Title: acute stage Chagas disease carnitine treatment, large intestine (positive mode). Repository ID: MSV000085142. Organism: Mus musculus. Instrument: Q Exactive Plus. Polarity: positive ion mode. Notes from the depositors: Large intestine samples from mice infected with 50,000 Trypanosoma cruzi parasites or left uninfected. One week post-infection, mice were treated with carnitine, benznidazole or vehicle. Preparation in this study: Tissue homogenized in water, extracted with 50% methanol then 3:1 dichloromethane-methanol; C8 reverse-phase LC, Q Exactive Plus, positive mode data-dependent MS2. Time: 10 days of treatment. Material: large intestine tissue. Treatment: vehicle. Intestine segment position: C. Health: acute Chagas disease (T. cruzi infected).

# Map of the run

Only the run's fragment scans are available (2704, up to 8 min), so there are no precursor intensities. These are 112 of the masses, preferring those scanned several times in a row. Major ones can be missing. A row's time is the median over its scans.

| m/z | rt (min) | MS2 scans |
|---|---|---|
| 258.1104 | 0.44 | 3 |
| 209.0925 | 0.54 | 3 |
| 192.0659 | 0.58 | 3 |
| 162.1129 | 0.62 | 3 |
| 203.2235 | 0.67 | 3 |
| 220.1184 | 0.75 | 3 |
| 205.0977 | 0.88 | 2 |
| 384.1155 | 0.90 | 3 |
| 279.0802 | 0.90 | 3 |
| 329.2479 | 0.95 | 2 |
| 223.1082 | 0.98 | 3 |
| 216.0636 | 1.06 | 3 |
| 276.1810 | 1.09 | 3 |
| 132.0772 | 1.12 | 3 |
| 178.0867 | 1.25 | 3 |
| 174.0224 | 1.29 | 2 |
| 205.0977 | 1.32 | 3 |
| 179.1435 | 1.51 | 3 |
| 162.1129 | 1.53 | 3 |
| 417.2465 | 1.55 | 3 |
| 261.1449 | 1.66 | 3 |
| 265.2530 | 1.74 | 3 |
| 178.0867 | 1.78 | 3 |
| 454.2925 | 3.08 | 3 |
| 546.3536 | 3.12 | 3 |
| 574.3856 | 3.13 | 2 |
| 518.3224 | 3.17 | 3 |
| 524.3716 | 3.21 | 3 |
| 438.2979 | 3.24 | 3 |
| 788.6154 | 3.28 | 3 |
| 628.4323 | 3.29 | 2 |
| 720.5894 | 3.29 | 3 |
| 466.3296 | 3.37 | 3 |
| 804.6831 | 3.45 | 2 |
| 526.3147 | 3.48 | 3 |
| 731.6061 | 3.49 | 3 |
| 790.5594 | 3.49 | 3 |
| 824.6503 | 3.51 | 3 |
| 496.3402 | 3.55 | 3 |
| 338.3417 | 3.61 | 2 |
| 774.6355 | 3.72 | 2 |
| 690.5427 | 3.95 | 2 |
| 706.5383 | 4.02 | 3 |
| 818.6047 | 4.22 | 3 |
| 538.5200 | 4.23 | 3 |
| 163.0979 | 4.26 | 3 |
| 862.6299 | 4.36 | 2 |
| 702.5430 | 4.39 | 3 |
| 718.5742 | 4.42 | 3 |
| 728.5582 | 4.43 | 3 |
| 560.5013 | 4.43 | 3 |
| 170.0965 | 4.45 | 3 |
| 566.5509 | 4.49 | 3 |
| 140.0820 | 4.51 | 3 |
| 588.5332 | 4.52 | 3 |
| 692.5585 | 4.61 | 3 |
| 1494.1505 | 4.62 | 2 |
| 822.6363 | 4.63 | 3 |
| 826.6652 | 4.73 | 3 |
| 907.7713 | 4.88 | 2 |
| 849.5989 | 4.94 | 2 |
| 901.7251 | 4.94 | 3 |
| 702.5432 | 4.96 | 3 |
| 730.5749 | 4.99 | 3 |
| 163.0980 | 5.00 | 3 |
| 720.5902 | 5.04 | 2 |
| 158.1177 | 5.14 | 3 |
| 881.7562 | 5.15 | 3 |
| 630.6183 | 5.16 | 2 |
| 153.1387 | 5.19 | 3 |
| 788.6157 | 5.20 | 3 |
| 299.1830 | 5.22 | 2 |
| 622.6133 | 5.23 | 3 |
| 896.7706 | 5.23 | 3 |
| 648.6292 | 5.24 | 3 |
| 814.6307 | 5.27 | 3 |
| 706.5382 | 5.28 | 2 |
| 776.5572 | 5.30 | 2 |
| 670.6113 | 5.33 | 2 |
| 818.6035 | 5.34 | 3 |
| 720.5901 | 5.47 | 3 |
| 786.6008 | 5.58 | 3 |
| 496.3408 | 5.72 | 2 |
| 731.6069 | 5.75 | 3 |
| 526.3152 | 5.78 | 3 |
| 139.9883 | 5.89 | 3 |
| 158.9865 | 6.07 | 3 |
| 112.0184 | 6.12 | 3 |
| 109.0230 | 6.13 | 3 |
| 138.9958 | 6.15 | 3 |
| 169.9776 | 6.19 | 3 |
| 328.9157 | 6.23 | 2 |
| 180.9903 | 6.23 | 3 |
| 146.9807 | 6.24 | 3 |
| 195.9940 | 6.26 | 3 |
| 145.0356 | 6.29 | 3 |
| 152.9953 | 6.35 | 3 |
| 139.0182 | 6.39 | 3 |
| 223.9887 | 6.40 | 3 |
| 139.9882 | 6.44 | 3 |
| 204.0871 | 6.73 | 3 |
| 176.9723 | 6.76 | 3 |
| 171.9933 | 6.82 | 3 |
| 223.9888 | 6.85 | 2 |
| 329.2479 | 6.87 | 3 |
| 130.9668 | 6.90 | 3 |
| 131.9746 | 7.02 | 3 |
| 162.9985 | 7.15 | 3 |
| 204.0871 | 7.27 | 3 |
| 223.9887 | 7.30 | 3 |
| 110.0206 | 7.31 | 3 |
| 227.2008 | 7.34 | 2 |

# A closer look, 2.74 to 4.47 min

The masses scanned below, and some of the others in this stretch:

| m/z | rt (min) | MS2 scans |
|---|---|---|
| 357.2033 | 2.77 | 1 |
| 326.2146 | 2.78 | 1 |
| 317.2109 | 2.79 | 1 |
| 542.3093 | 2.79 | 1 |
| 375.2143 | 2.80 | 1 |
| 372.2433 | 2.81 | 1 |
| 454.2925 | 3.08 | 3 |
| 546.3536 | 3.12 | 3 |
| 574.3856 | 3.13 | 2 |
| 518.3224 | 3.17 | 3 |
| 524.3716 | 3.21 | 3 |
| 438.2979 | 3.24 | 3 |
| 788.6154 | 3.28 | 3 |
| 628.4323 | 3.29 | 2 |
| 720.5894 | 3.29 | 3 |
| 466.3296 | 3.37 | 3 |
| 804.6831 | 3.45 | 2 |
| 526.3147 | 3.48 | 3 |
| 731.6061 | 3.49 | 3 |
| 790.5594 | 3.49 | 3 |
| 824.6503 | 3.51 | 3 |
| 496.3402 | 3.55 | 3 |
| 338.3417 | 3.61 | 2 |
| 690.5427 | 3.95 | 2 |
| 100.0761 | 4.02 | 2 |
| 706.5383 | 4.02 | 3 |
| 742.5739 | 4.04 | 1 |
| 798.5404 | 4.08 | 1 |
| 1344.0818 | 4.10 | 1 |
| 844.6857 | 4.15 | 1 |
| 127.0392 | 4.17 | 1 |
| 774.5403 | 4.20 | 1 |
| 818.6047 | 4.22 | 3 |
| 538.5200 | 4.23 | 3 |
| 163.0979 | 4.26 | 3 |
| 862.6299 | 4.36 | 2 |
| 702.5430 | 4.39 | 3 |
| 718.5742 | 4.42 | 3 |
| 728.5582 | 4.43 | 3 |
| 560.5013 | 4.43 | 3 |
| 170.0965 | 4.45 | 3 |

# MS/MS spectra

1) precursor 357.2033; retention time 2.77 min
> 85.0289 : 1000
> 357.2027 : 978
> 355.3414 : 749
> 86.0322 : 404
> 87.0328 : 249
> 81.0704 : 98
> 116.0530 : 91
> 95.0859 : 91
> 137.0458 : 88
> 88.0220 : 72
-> The ion is C20H30NaO4+. Another ion of the same compound would help confirm this.

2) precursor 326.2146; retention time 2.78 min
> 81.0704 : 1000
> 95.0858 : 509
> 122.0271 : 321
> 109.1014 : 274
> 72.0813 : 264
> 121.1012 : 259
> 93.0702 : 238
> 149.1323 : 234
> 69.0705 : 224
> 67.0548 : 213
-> [M+H]+ of C18H31NO2S; best candidate, uncertain: S-farnesylcysteine, CC(C)=CCCC(C)=CCCC(C)=CCSCC(N)C(=O)O. Likely class: Prenol lipids.
Peaks:
- m/z 67.0548 C5H7+
- m/z 69.0705 C5H9+
- m/z 72.0813 C4H10N+
- m/z 81.0704 C6H9+
- m/z 93.0702 C7H9+
- m/z 95.0858 C7H11+
- m/z 109.1014 C8H13+
- m/z 121.1012 C9H13+
- m/z 122.0271 C3H8NO2S+
- m/z 149.1323 C11H17+
Possible structures for C18H31NO2S [M+H]+ (probability):
- 68% S-farnesylcysteine, CC(C)=CCCC(C)=CCCC(C)=CCSCC(N)C(=O)O
- 8% CC(C)=CCCC(C)=CCCC(C)=CCNC(CS)C(=O)O
- 24% not listed

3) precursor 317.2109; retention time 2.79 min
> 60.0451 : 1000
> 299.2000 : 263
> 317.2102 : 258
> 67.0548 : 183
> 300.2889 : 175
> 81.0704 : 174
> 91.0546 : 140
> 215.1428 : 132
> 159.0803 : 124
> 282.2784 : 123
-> Ion C20H29O3+, likely [M+H]+ of C20H28O3; structure open.
Peaks:
- m/z 67.0548 C5H7+
- m/z 81.0704 C6H9+
- m/z 91.0546 C7H7+
- m/z 159.0803 C11H11O+
- m/z 215.1428 C15H19O+
- m/z 299.2000 C20H27O2+ (loss of H2O)
- m/z 317.2102 precursor
Possible structures for C20H28O3 [M+H]+ (probability):
- 18% CC(C)(O)c1ccc2c(c1)CCC1C(C)(C(=O)O)CCCC21C
- 13% CC(C)c1ccc2c(c1)C(O)CC1C(C)(C(=O)O)CCCC21C
- 8% hydroxyretinoate, CC(C=CC1=C(C)C(O)CCC1(C)C)=CC=CC(C)=CC(=O)O
- 8% 12-hydroxy-kaura-9(11),16-dien-18-oic acid, C=C1CC23CCC4C(C)(C(=O)O)CCCC4(C)C2=CC(O)C1C3
- 4% CC1(C(=O)O)CCCC2(C)C3=CCC4CC3(C=C4CO)CCC12
- 49% not listed

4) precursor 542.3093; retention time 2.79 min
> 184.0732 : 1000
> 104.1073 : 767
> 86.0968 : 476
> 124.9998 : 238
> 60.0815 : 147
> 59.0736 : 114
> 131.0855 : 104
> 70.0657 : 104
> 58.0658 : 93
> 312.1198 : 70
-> Tentatively the lipid PC 16:0;O2 (C24H48NO10P, [M+H]+).
Peaks:
- m/z 58.0658 C3H8N+
- m/z 60.0815 C3H10N+
- m/z 70.0657 C4H8N+
- m/z 86.0968 C5H12N+
- m/z 104.1073 C5H14NO+
- m/z 124.9998 C2H6O4P+
- m/z 131.0855 C10H11+
- m/z 184.0732 C5H15NO4P+

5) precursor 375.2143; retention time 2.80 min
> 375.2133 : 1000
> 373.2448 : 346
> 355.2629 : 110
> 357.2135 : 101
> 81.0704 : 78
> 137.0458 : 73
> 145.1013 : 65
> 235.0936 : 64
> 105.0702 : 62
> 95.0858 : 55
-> By mass alone: 145.1013 C11H13+, 105.0702 C8H9+, 95.0858 C7H11+, 81.0704 C6H9+.

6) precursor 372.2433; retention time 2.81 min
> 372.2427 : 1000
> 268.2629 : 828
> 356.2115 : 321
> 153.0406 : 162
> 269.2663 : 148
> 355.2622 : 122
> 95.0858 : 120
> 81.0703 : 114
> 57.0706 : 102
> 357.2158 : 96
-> By mass alone: 95.0858 C7H11+, 81.0703 C6H9+, 57.0706 C4H9+.

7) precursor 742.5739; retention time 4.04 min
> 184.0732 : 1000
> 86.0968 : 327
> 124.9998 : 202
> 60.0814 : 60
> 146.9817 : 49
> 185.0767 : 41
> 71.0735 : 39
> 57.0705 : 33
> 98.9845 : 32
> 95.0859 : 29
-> Probably PC O-34:3, C42H80NO7P, as [M+H]+.
Peaks:
- m/z 60.0814 C3H10N+
- m/z 86.0968 C5H12N+
- m/z 124.9998 C2H6O4P+
- m/z 184.0732 C5H15NO4P+

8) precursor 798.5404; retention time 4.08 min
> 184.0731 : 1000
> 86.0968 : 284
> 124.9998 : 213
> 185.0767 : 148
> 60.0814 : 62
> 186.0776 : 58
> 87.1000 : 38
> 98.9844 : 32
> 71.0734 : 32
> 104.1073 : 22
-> By mass alone: 86.0968 C5H12N+, 60.0814 C3H10N+.

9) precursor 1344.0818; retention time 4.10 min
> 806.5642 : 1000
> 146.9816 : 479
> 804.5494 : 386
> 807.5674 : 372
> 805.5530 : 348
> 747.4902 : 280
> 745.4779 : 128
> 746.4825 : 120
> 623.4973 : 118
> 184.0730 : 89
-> Not annotated.

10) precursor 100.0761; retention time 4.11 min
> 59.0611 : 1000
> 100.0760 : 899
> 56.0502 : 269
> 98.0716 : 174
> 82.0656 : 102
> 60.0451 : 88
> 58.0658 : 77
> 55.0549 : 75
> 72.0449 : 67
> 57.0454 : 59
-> The ion is C5H10NO+.

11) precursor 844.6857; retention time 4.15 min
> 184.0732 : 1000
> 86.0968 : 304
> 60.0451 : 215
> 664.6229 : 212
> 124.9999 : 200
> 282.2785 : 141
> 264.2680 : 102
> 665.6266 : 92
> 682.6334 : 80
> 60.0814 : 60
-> Losses from the precursor: C6H12O6 to 664.6229. By mass alone: 86.0968 C5H12N+, 60.0814 C3H10N+, 60.0451 C2H6NO+.

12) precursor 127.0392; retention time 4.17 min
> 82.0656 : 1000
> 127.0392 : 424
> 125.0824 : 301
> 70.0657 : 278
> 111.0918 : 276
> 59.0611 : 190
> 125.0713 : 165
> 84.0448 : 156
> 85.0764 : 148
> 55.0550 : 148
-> By mass alone: 55.0550 C4H7+.

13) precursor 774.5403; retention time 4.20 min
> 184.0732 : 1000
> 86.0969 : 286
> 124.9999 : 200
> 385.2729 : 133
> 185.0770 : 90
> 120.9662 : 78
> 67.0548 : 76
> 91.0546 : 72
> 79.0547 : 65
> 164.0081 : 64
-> The ion is C45H77NO7P+. Likely class: Glycerophospholipids. A better scan would help confirm this.
Peaks:
- m/z 67.0548 C5H7+
- m/z 79.0547 C6H7+
- m/z 86.0969 C5H12N+
- m/z 91.0546 C7H7+
- m/z 124.9999 C2H6O4P+
- m/z 184.0732 C5H15NO4P+

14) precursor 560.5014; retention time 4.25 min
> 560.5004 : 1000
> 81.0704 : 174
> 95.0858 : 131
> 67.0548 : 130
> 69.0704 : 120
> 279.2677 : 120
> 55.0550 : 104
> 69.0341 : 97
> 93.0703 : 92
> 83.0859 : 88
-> Ion C34H67NNaO3+, likely [M+Na]+ of C34H67NO3; structure open.
Peaks:
- m/z 55.0550 C4H7+
- m/z 67.0548 C5H7+
- m/z 69.0341 C4H5O+
- m/z 69.0704 C5H9+
- m/z 81.0704 C6H9+
- m/z 83.0859 C6H11+
- m/z 93.0703 C7H9+
- m/z 95.0858 C7H11+
- m/z 560.5004 precursor

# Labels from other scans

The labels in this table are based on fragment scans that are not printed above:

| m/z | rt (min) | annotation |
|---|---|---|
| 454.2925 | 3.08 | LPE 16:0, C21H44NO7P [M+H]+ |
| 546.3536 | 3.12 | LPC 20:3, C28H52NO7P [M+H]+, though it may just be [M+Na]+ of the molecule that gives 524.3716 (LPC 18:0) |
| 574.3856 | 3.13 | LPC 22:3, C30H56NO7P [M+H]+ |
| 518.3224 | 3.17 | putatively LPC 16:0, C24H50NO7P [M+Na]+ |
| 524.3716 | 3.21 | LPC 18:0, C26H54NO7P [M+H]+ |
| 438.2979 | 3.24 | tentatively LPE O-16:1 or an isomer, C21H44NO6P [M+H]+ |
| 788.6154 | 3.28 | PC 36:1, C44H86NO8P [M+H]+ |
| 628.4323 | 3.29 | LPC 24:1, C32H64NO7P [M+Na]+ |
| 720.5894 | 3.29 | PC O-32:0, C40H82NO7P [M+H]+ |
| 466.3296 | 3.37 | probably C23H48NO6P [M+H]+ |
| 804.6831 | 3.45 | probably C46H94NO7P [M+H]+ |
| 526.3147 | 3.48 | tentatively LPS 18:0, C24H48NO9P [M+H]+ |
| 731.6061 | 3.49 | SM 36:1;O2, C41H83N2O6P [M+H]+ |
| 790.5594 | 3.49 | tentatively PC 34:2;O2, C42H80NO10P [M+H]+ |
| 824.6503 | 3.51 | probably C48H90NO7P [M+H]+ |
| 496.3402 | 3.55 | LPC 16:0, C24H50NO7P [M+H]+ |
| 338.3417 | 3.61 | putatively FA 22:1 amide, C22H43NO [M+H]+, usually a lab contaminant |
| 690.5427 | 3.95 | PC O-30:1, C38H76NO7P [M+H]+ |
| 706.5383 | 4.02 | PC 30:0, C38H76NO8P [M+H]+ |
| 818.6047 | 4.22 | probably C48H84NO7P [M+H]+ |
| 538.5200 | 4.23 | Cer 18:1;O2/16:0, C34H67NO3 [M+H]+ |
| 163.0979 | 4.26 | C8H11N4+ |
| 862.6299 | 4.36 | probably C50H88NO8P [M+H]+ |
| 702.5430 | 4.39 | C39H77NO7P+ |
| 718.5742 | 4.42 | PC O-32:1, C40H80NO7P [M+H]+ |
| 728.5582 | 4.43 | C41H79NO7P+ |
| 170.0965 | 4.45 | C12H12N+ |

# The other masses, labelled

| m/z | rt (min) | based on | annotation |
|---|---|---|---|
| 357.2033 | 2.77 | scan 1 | probably C20H30NaO4+ |
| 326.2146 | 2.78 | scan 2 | tentatively S-farnesylcysteine, C18H31NO2S [M+H]+ |
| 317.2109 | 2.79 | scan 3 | probably C20H28O3 [M+H]+ |
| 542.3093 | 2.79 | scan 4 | tentatively PC 16:0;O2, C24H48NO10P [M+H]+ |
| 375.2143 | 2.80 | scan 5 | unlabelled |
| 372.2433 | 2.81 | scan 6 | unlabelled |
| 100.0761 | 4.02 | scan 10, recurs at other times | probably C5H10NO+ (perhaps background, or a peak's tail) |
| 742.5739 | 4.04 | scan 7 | likely PC O-34:3, C42H80NO7P [M+H]+ |
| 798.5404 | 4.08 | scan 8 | unlabelled |
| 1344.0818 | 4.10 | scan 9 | unlabelled |
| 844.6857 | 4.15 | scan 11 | unlabelled |
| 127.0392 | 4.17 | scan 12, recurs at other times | unlabelled (perhaps background, or a peak's tail) |
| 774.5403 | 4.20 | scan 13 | probably C45H77NO7P+ |
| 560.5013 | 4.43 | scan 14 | probably C34H67NO3 [M+Na]+ |